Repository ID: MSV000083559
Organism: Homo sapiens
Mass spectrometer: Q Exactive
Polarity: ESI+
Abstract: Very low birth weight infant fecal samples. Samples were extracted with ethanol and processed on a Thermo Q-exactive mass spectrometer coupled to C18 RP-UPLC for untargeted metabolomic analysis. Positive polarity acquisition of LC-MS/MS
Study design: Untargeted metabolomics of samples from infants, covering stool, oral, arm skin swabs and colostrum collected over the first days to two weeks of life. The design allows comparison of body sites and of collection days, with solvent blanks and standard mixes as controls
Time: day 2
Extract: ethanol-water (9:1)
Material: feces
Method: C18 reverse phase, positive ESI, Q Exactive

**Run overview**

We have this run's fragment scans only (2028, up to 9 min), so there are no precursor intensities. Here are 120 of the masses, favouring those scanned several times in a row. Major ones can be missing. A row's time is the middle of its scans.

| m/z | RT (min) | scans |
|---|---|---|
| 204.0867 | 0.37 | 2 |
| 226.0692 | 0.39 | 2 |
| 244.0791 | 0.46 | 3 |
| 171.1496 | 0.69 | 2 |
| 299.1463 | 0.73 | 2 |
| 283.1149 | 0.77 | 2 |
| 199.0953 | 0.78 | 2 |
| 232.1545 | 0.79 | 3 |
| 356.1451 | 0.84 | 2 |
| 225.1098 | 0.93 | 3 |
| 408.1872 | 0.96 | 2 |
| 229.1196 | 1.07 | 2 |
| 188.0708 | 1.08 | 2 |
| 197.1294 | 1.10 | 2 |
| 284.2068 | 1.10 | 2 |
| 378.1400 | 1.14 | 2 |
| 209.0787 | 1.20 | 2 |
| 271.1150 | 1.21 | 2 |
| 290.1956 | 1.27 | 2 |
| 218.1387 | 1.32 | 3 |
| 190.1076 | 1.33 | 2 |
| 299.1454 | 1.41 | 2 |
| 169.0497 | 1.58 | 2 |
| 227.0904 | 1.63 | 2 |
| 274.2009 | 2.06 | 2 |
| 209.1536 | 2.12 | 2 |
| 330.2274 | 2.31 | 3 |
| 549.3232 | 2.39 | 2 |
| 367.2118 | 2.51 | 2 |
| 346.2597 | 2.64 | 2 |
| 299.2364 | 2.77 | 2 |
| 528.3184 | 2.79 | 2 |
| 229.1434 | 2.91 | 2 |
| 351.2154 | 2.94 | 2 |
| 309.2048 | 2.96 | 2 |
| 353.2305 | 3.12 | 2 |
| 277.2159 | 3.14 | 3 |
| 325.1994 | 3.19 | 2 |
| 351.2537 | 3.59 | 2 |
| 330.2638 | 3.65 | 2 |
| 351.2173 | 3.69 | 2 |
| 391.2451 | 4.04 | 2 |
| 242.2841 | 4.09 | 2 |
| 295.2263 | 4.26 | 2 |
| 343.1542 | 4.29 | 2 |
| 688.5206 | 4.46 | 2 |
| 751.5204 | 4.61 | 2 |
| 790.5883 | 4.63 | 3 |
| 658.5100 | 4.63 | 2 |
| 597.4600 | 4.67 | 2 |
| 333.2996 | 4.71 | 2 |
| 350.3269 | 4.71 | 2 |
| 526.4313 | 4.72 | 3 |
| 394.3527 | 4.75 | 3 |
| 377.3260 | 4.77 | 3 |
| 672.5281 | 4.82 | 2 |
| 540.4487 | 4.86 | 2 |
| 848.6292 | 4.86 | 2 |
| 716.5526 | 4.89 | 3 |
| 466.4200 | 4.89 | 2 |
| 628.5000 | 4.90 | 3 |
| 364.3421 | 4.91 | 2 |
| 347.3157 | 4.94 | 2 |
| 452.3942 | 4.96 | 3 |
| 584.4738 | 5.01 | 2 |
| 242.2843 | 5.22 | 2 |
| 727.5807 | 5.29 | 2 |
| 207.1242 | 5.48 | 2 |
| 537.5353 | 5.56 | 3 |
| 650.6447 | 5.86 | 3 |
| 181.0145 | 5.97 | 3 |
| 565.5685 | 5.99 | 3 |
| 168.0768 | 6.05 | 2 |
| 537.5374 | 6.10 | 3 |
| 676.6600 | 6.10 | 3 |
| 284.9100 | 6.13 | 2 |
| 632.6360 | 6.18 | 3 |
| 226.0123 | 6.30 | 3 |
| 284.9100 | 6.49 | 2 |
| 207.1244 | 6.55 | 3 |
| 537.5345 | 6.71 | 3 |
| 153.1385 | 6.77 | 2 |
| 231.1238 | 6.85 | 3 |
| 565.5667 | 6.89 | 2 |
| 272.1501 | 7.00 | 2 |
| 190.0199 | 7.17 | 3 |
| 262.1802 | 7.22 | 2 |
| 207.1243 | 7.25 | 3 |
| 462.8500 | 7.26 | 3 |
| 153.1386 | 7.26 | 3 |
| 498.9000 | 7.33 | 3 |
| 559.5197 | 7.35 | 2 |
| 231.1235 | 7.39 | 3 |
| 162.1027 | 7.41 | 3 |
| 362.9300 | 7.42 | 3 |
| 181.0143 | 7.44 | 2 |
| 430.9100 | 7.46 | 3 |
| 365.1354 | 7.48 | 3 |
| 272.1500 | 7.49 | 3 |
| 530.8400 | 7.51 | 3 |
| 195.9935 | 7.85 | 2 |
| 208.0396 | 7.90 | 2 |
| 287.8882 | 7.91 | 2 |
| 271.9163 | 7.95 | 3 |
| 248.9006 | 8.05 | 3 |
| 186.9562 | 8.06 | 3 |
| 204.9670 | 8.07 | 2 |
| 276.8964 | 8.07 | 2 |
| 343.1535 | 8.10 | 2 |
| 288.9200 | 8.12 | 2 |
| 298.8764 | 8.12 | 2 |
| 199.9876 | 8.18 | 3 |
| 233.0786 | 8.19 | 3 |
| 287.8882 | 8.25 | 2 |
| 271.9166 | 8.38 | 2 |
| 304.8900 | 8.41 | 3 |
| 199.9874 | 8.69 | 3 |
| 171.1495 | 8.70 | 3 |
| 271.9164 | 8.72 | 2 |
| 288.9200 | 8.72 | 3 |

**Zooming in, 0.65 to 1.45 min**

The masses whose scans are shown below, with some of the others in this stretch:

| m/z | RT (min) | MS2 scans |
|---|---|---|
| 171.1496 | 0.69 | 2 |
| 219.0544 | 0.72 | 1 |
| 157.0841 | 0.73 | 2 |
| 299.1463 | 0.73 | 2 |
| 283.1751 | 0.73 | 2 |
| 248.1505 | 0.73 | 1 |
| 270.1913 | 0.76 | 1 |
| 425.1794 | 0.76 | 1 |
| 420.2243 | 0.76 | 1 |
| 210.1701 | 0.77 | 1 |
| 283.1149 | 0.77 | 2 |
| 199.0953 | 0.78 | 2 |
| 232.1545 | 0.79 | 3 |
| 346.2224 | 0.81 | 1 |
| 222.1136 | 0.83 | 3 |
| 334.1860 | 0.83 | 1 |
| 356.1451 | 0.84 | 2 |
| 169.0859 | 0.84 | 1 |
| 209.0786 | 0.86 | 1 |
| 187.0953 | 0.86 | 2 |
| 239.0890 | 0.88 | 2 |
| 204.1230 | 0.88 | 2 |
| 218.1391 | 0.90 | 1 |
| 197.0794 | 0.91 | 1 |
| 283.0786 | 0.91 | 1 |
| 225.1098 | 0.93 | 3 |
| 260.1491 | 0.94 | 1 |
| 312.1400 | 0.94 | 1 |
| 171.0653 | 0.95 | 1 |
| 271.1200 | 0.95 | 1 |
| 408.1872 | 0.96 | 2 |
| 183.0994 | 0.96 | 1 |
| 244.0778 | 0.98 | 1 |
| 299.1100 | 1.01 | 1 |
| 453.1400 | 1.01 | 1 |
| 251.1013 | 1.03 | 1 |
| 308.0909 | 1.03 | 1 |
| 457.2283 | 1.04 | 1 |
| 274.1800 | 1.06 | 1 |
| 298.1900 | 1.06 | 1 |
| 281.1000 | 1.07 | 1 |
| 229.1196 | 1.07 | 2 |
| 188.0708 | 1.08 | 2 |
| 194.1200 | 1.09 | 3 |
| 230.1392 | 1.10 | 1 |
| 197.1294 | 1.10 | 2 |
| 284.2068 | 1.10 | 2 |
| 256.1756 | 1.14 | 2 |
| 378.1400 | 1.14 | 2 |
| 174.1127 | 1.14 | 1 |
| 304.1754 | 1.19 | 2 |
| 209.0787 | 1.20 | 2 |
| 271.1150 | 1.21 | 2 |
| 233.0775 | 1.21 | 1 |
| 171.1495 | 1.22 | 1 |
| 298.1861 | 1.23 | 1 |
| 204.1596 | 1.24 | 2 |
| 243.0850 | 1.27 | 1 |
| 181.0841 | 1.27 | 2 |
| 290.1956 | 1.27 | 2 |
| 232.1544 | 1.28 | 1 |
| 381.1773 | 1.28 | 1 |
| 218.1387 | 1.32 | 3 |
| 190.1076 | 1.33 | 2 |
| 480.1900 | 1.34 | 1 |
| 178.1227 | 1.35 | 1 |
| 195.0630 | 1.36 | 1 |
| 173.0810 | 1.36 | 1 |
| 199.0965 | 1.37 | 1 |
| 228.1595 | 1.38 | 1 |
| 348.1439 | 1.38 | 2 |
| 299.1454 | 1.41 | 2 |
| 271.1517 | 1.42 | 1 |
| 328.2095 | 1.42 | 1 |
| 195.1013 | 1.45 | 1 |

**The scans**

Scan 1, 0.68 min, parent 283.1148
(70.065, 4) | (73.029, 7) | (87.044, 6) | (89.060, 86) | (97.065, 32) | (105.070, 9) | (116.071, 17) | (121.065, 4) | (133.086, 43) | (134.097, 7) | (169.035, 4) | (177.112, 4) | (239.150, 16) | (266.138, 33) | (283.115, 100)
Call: Ion formula probably C12H20NaO6+.
Peak assignments:
- m/z 73.029 C3H5O2+
- m/z 87.044 C4H7O2+
- m/z 89.060 C4H9O2+
- m/z 97.065 C6H9O+
- m/z 105.070 C8H9+
- m/z 121.065 C8H9O+
- m/z 133.086 C6H13O3+
- m/z 177.112 C8H17O4+
- m/z 283.115 precursor

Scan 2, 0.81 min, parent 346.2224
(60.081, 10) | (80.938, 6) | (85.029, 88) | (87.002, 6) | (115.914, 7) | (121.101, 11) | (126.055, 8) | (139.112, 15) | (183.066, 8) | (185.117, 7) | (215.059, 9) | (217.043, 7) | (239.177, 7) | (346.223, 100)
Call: acylcarnitine; CAR 10:1;O2; C17H31NO6; [M+H]+.
Peak assignments:
- m/z 60.081 C3H10N+
- m/z 85.029 C4H5O2+
- m/z 121.101 C9H13+
- m/z 126.055 C6H8NO2+
- m/z 139.112 C9H15O+
- m/z 183.066 C9H11O4+
- m/z 185.117 C10H17O3+
- m/z 346.223 precursor

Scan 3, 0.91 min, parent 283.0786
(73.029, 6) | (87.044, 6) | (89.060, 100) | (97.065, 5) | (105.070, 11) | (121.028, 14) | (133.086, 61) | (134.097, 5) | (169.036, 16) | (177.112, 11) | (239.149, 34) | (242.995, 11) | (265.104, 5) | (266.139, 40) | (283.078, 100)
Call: Low-mass fragments fit 105.070 C8H9+, 89.060 C4H9O2+, 87.044 C4H7O2+, 73.029 C3H5O2+. Often a marker: 89.060 (polyethylene glycol unit); isomers are possible.

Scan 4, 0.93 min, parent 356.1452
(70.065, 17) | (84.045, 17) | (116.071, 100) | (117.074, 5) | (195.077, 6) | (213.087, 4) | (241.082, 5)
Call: Ion C15H22N3O7+, likely [M+H]+ of C15H21N3O7; structure open.
Peak assignments:
- m/z 70.065 C4H8N+
- m/z 84.045 C4H6NO+
- m/z 116.071 C5H10NO2+
- m/z 195.077 C9H11N2O3+
- m/z 213.087 C9H13N2O4+
- m/z 241.082 C10H13N2O5+
Chance of each structure:
- Glu-Glu-Pro, NC(CCC(=O)O)C(=O)NC(CCC(=O)O)C(=O)N1CCCC1C(=O)O as [M+H-H2O]+ (18%)
- O=C(O)CCC(NC(=O)C1CCC(=O)N1)C(=O)N1CCCC1C(=O)O as [M+H]+ (in silico) (13%)
- other (69%)

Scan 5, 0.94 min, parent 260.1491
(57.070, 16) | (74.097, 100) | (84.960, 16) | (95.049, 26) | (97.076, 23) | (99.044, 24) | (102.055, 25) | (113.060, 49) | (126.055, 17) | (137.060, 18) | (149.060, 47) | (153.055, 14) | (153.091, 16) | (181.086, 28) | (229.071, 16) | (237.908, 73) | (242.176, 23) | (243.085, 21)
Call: Ion formula probably C12H22NO5+.
Peak assignments:
- m/z 57.070 C4H9+
- m/z 74.097 C4H12N+
- m/z 95.049 C6H7O+
- m/z 99.044 C5H7O2+
- m/z 102.055 C4H8NO2+
- m/z 113.060 C6H9O2+
- m/z 126.055 C6H8NO2+
- m/z 137.060 C8H9O2+
- m/z 149.060 C9H9O2+
- m/z 153.091 C9H13O2+
- m/z 181.086 C10H13O3+

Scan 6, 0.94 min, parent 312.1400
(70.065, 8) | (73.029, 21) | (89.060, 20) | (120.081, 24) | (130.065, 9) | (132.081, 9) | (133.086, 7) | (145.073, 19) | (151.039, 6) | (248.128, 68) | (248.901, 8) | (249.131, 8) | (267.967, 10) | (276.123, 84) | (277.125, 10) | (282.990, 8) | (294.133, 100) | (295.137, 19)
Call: Low-mass fragments fit 132.081 C9H10N+, 130.065 C9H8N+, 120.081 C8H10N+, 89.060 C4H9O2+, 73.029 C3H5O2+, 70.065 C4H8N+. Often a marker: 120.081 (phenylalanine immonium), 89.060 (polyethylene glycol unit); isomers are possible.

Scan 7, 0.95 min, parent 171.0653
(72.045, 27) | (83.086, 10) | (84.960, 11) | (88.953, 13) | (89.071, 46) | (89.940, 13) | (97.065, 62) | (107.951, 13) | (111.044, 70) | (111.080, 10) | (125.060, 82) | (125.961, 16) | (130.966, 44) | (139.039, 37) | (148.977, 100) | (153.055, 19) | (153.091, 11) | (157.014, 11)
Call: Ion C8H11O4+, likely [M+H]+ of C8H10O4; structure open.

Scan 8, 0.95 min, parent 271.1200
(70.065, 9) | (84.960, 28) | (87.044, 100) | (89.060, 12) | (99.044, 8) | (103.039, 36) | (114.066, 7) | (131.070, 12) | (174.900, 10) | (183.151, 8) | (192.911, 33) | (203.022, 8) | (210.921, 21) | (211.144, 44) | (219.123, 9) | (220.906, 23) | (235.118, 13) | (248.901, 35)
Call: Low-mass fragments fit 89.060 C4H9O2+, 87.044 C4H7O2+, 70.065 C4H8N+.

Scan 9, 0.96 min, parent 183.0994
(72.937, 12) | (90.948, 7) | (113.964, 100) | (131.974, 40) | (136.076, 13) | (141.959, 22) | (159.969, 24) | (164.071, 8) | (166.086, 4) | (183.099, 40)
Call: Ion formula probably C6H11N6O+. This scan alone may not settle the call. Much of the strong signal is not assigned to this ion.

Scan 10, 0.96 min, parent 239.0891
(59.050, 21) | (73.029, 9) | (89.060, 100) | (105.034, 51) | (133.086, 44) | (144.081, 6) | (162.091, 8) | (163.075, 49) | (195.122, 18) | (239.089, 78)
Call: Ion formula probably C10H16NaO5+. This scan alone may not settle the call.
Peak assignments:
- m/z 59.050 C3H7O+
- m/z 73.029 C3H5O2+
- m/z 89.060 C4H9O2+
- m/z 105.034 C7H5O+
- m/z 133.086 C6H13O3+
- m/z 163.075 C10H11O2+
- m/z 239.089 precursor

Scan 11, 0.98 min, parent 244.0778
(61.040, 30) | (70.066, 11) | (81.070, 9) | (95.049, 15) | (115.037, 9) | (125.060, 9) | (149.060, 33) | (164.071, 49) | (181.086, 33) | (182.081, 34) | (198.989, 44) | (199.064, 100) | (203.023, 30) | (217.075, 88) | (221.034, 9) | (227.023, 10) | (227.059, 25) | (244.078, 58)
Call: Low-mass fragments fit 70.066 C4H8N+.

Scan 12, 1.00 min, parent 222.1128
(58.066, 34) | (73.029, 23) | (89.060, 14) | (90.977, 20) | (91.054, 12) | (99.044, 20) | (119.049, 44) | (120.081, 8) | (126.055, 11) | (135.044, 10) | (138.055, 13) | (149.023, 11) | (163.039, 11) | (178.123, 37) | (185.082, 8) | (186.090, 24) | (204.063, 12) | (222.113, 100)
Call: Ion formula probably C12H16NO3+.
Peak assignments:
- m/z 58.066 C3H8N+
- m/z 73.029 C3H5O2+
- m/z 91.054 C7H7+
- m/z 99.044 C5H7O2+
- m/z 119.049 C8H7O+
- m/z 120.081 C8H10N+
- m/z 126.055 C6H8NO2+
- m/z 135.044 C8H7O2+
- m/z 138.055 C7H8NO2+
- m/z 149.023 C8H5O3+
- m/z 163.039 C9H7O3+
- m/z 178.123 C11H16NO+
- m/z 222.113 precursor
Chance of each structure for C12H16NO3 [M]+:
- C[N+](C)(C)CC(=O)c1ccc(C(=O)O)cc1 (in silico) (12%)
- C[N+](C)(C)C(C(=O)O)C(=O)c1ccccc1 (in silico) (8%)
- other (80%)

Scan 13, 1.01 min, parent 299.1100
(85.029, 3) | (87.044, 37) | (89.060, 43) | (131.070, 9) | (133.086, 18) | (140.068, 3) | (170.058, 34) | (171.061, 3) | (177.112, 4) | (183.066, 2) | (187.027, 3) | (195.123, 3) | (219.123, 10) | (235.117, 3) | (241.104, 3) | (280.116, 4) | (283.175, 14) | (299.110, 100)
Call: Ion formula probably C12H20NaO7+. Another ion of the same compound would help confirm this.
Peak assignments:
- m/z 85.029 C4H5O2+
- m/z 87.044 C4H7O2+
- m/z 89.060 C4H9O2+
- m/z 131.070 C6H11O3+
- m/z 133.086 C6H13O3+
- m/z 170.058 C8H10O4+•
- m/z 177.112 C8H17O4+
- m/z 183.066 C9H11O4+
- m/z 195.123 C8H19O5+
- m/z 219.123 C10H19O5+
- m/z 235.117 C10H19O6+
- m/z 241.104 C10H18NaO5+
- m/z 299.110 precursor

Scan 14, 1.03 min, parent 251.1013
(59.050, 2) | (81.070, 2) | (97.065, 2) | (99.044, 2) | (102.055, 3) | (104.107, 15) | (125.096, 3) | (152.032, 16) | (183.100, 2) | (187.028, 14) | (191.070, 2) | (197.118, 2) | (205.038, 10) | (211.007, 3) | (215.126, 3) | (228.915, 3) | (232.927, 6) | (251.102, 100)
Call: Ion C10H16N2NaO4+, likely [M+Na]+ of C10H16N2O4; structure open. Another ion of the same compound would help confirm this.
Peak assignments:
- m/z 59.050 C3H7O+
- m/z 81.070 C6H9+
- m/z 97.065 C6H9O+
- m/z 99.044 C5H7O2+
- m/z 102.055 C4H8NO2+
- m/z 104.107 C5H14NO+
- m/z 125.096 C8H13O+
- m/z 152.032 C5H7NNaO3+
- m/z 183.100 C8H16NaO3+
- m/z 251.102 precursor

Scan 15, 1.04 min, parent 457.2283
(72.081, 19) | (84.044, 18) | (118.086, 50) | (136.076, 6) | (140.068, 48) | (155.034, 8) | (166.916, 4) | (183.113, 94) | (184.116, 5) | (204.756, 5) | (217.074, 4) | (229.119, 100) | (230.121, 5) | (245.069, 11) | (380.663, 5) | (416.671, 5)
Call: Appears at about the same time as scan 14, and together they fit one molecule, C10H16N2O4, as [M+Na]+ there and [2M+H]+ here. So this ion is probably C20H33N4O8+.
Peak assignments:
- m/z 72.081 C4H10N+
- m/z 84.044 C4H6NO+
- m/z 118.086 C5H12NO2+
- m/z 136.076 C8H10NO+
- m/z 140.068 C5H8N4O+•
- m/z 183.113 C9H15N2O2+
- m/z 229.119 C10H17N2O4+
- m/z 245.069 C13H11NO4+•

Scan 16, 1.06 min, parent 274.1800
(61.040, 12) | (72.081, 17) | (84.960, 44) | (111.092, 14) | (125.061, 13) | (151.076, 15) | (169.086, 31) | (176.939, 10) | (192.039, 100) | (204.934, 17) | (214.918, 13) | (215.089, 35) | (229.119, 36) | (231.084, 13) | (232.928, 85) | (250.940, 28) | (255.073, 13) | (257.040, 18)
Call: Ion formula probably C17H24NO2+. Much of the strong signal is not assigned to this ion.

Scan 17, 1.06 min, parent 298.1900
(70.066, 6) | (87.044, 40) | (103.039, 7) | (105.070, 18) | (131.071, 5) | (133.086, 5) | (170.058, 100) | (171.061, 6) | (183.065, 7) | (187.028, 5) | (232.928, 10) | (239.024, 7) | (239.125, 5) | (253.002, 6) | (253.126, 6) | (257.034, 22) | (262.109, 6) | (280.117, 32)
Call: Low-mass fragments fit 105.070 C8H9+, 87.044 C4H7O2+, 70.066 C4H8N+.

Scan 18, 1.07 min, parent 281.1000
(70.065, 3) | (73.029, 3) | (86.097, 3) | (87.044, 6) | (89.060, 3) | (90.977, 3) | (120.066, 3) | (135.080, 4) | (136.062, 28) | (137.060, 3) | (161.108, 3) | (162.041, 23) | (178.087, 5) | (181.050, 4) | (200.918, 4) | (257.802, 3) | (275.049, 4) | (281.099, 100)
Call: Ion C10H13N6O4+, likely [M+H]+ of C10H12N6O4; structure open.
Peak assignments:
- m/z 70.065 C4H8N+
- m/z 73.029 C3H5O2+
- m/z 87.044 C4H7O2+
- m/z 89.060 C4H9O2+
- m/z 120.066 C4H10NO3+
- m/z 136.062 C5H6N5+
- m/z 162.041 C6H4N5O+
- m/z 281.099 precursor

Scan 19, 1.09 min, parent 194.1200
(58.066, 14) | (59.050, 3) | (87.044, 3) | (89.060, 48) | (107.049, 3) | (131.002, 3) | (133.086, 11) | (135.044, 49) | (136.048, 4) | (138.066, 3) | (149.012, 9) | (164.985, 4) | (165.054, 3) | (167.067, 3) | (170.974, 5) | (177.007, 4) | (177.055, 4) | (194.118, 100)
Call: Ion C11H16NO2+, likely [M+H]+ of C11H15NO2; structure open.
Peak assignments:
- m/z 58.066 C3H8N+
- m/z 59.050 C3H7O+
- m/z 87.044 C4H7O2+
- m/z 107.049 C7H7O+
- m/z 135.044 C8H7O2+
- m/z 194.118 precursor

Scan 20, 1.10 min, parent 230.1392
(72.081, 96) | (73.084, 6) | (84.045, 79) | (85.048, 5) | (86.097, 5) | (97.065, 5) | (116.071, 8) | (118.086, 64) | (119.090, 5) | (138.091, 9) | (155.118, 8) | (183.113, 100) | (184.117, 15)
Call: Ion C11H20NO4+, likely [M+H]+ of C11H19NO4; structure open. Likely class: Carboxylic acids and derivatives.
Peak assignments:
- m/z 72.081 C4H10N+
- m/z 84.045 C4H6NO+
- m/z 86.097 C5H12N+
- m/z 97.065 C6H9O+
- m/z 116.071 C5H10NO2+
- m/z 118.086 C5H12NO2+
- m/z 138.091 C8H12NO+
Chance of each structure for C11H19NO4 [M+H]+:
- 3-methyl-2-(5-oxohexanoylamino)butanoic acid, CC(=O)CCCC(=O)NC(C(=O)O)C(C)C (10%)
- other (90%)

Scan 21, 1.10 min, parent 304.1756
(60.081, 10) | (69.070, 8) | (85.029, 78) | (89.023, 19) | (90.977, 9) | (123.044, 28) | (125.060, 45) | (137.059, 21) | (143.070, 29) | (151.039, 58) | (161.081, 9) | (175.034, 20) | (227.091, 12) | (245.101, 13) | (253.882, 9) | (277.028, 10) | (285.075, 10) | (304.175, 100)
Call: [M+H]+ of CAR 7:1;O2, C14H25NO6 (rule-based lipid annotation).
Peak assignments:
- m/z 60.081 C3H10N+
- m/z 69.070 C5H9+
- m/z 85.029 C4H5O2+
- m/z 89.023 C3H5O3+
- m/z 123.044 C7H7O2+
- m/z 125.060 C7H9O2+
- m/z 137.059 C8H9O2+
- m/z 143.070 C7H11O3+
- m/z 151.039 C8H7O3+
- m/z 161.081 C7H13O4+
- m/z 227.091 C11H15O5+
- m/z 245.101 C11H17O6+
- m/z 304.175 precursor

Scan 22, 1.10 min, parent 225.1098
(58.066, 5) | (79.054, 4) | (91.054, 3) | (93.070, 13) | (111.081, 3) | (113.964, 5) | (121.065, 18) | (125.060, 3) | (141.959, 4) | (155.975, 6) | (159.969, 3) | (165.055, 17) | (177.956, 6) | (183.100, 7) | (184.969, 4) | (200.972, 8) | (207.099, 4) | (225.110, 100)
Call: Ion C10H18NaO4+, likely [M+Na]+ of C10H18O4; structure open.

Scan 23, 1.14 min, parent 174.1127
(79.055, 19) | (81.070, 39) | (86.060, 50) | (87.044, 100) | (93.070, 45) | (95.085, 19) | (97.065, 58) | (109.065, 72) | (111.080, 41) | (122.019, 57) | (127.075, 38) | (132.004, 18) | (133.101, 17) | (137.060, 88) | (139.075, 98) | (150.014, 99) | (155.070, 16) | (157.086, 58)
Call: The ion is C8H16NO3+.
Peak assignments:
- m/z 79.055 C6H7+
- m/z 81.070 C6H9+
- m/z 87.044 C4H7O2+
- m/z 93.070 C7H9+
- m/z 95.085 C7H11+
- m/z 97.065 C6H9O+
- m/z 109.065 C7H9O+
- m/z 111.080 C7H11O+
- m/z 127.075 C7H11O2+
- m/z 139.075 C8H11O2+
- m/z 157.086 C8H13O3+

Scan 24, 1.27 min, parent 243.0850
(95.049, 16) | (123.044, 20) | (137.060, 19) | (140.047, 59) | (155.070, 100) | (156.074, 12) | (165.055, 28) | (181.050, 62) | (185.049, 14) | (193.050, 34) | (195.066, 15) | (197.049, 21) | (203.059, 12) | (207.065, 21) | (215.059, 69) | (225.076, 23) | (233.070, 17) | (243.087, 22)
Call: Ion C11H15O6+, likely [M+H]+ of C11H14O6; structure open.
Peak assignments:
- m/z 95.049 C6H7O+
- m/z 123.044 C7H7O2+
- m/z 137.060 C8H9O2+
- m/z 140.047 C7H8O3+•
- m/z 155.070 C8H11O3+
- m/z 165.055 C9H9O3+
- m/z 181.050 C9H9O4+
- m/z 193.050 C10H9O4+
- m/z 195.066 C10H11O4+
- m/z 207.065 C11H11O4+
- m/z 225.076 C11H13O5+
- m/z 243.087 precursor
Chance of each structure for C11H14O6 [M+H]+:
- 2,3-dihydroxy-1-(4-hydroxy-3,5-dimethoxyphenyl)propan-1-one, COc1cc(C(=O)C(O)CO)cc(OC)c1O (48%)
- methyl 2-hydroxy-2-(4-hydroxy-3,5-dimethoxyphenyl)acetate, COC(=O)C(O)c1cc(OC)c(O)c(OC)c1 (4%)
- other (48%)

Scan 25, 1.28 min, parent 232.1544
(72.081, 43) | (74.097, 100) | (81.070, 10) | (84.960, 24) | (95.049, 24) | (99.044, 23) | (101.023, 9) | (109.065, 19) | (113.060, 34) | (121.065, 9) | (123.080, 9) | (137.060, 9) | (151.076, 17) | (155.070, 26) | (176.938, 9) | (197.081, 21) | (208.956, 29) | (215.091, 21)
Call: The ion is C11H22NO4+.
Peak assignments:
- m/z 81.070 C6H9+
- m/z 95.049 C6H7O+
- m/z 99.044 C5H7O2+
- m/z 101.023 C4H5O3+
- m/z 109.065 C7H9O+
- m/z 113.060 C6H9O2+
- m/z 121.065 C8H9O+
- m/z 123.080 C8H11O+
- m/z 137.060 C8H9O2+
- m/z 151.076 C9H11O2+
- m/z 155.070 C8H11O3+

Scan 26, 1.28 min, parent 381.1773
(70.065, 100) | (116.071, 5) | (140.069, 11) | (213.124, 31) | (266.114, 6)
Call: Ion C17H25N4O6+, likely [M+H]+ of C17H24N4O6; structure open.
Peak assignments:
- m/z 70.065 C4H8N+
- m/z 116.071 C5H10NO2+
- m/z 140.069 C5H8N4O+•
- m/z 213.124 C10H17N2O3+
- m/z 266.114 C12H16N3O4+
Chance of each structure for C17H24N4O6 [M+H]+:
- O=C1CCC(C(=O)NCC(=O)N2CCCC2C(=O)N2CCCC2C(=O)O)N1 (in silico) (20%)
- other (80%)

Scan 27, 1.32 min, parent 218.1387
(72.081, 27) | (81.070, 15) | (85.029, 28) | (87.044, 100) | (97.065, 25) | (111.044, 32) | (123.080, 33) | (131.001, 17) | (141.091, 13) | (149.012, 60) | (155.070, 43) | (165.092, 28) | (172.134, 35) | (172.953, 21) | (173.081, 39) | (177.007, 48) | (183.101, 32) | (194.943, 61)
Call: The ion is C10H20NO4+.
Peak assignments:
- m/z 81.070 C6H9+
- m/z 85.029 C4H5O2+
- m/z 87.044 C4H7O2+
- m/z 97.065 C6H9O+
- m/z 111.044 C6H7O2+
- m/z 123.080 C8H11O+
- m/z 141.091 C8H13O2+
- m/z 155.070 C8H11O3+
- m/z 165.092 C10H13O2+
- m/z 172.134 C9H18NO2+
- m/z 173.081 C8H13O4+
- m/z 183.101 C10H15O3+

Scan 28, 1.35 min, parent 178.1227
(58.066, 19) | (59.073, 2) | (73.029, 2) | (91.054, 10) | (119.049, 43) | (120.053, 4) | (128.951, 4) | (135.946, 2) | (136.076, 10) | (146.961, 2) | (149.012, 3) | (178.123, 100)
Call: The ion is C11H16NO+.
Peak assignments:
- m/z 58.066 C3H8N+
- m/z 91.054 C7H7+
- m/z 119.049 C8H7O+
- m/z 136.076 C8H10NO+
- m/z 178.123 precursor
Chance of each structure for C11H16NO [M]+:
- (3-formylphenyl)methyl-trimethylazanium, C[N+](C)(C)Cc1cccc(C=O)c1 (34%)
- (2-formylphenyl)methyl-trimethylazanium, C[N+](C)(C)Cc1ccccc1C=O (27%)
- trimethyl(phenacyl)azanium, C[N+](C)(C)CC(=O)c1ccccc1 (16%)
- (4-formylphenyl)methyl-trimethylazanium, C[N+](C)(C)Cc1ccc(C=O)cc1 (4%)
- other (19%)

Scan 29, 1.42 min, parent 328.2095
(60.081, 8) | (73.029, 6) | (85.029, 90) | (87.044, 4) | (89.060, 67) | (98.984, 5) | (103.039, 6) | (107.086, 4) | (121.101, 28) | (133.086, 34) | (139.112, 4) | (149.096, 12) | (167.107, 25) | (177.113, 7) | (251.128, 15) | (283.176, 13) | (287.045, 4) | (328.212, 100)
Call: Ranked ion formulas (unconfirmed): C17H30NO5+, score 0.26. Low-mass fragments fit 121.101 C9H13+, 103.039 C4H7O3+, 89.060 C4H9O2+, 85.029 C4H5O2+, 73.029 C3H5O2+, 60.081 C3H10N+. Often a marker: 89.060 (polyethylene glycol unit), 85.029 (the acylcarnitine marker); isomers are possible.

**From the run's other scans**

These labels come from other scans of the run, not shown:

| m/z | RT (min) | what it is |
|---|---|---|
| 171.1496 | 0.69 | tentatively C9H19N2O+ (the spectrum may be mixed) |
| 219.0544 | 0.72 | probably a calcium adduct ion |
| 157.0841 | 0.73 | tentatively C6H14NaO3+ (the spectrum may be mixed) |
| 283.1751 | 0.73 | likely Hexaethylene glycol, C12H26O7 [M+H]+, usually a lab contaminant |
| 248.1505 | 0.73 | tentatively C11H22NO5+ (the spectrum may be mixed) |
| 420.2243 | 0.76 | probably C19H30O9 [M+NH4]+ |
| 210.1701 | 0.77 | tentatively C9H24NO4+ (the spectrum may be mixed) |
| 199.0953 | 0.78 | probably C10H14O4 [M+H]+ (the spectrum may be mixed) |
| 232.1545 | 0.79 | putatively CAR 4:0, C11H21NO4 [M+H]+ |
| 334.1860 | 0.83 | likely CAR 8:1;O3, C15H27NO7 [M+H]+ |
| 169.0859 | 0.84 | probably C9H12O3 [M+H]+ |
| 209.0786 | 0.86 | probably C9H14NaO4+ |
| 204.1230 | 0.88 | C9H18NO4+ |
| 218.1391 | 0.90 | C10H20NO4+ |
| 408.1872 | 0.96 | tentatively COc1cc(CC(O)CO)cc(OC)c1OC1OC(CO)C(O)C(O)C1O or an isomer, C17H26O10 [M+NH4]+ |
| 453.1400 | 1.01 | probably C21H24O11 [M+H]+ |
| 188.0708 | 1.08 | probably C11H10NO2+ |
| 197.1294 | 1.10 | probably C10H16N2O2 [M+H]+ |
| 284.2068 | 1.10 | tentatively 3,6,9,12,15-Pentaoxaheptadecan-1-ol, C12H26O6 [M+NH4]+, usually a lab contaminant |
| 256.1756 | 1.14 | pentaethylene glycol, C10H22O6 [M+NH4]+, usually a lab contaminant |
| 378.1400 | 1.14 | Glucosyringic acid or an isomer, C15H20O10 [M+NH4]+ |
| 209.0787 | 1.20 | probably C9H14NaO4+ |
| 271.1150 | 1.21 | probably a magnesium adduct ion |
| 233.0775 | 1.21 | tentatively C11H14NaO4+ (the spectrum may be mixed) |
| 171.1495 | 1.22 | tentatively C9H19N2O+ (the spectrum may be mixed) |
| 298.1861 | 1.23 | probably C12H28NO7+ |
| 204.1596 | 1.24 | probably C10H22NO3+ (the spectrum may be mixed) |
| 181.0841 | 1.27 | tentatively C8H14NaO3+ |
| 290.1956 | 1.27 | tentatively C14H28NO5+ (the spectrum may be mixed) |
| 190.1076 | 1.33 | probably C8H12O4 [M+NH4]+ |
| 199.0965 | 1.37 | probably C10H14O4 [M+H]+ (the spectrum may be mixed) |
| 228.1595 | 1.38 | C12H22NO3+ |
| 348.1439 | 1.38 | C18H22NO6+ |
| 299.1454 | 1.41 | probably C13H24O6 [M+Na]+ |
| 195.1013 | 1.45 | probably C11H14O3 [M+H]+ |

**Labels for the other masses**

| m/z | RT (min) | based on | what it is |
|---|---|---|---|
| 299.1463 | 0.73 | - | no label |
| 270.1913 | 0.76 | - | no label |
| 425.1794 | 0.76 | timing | probably [M+Na]+ of the molecule that gives 420.2243 (C19H30O9) |
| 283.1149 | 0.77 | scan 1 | tentatively C12H20NaO6+ |
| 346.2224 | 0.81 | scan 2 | CAR 10:1;O2, C17H31NO6 [M+H]+ |
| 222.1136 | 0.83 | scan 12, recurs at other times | tentatively C12H16NO3+ (perhaps background, or a peak's tail) |
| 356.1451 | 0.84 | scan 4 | probably C15H21N3O7 [M+H]+ |
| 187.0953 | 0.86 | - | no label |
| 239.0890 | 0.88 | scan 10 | tentatively C10H16NaO5+ |
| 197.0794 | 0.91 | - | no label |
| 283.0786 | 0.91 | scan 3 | no label |
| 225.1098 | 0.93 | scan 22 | probably C10H18O4 [M+Na]+ |
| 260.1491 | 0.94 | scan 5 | tentatively C12H22NO5+ |
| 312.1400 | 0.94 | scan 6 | no label |
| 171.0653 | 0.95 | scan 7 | probably C8H10O4 [M+H]+ |
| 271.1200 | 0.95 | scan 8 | no label |
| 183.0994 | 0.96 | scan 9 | tentatively C6H11N6O+ (the spectrum may be mixed) |
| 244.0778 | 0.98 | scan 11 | no label |
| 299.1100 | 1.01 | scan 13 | tentatively C12H20NaO7+ |
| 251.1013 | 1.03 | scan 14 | probably C10H16N2O4 [M+Na]+ |
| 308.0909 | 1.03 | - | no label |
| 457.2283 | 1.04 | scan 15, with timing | probably [2M+H]+ of the molecule that gives 251.1013 (C10H16N2O4) |
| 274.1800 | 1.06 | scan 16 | tentatively C17H24NO2+ (the spectrum may be mixed) |
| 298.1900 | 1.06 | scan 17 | no label |
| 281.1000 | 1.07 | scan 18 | probably C10H12N6O4 [M+H]+ |
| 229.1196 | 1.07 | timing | probably [M+H]+ of the molecule that gives 251.1013 (C10H16N2O4) |
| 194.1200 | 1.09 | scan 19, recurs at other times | probably C11H15NO2 [M+H]+ (perhaps background, or a peak's tail) |
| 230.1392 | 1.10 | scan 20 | probably C11H19NO4 [M+H]+ |
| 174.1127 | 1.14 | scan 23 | C8H16NO3+ |
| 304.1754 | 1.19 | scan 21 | CAR 7:1;O2, C14H25NO6 [M+H]+ |
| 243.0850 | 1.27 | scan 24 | probably C11H14O6 [M+H]+ |
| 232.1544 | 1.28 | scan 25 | C11H22NO4+ |
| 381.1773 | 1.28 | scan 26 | probably C17H24N4O6 [M+H]+ |
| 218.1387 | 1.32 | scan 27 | C10H20NO4+ |
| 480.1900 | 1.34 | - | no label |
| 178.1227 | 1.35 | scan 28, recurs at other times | C11H16NO+ (perhaps background, or a peak's tail) |
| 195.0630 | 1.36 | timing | probably [M+Na]+ of the molecule that gives 190.1076 (C8H12O4) |
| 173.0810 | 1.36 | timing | probably [M+H]+ of the molecule that gives 190.1076 (C8H12O4) |
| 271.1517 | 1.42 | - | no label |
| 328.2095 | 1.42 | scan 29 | no label |

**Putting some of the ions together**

- At 0.76 min, 2 masses probably come from one molecule, C19H30O9: 420.2243 [M+NH4]+ and 425.1794 [M+Na]+.
- At 1.03 min, 3 masses probably come from one molecule, C10H16N2O4: 251.1013 [M+Na]+, 229.1196 [M+H]+ and 457.2283 [2M+H]+.
- At 1.33 min, 3 masses probably come from one molecule, C8H12O4: 190.1076 [M+NH4]+, 173.0810 [M+H]+ and 195.0630 [M+Na]+.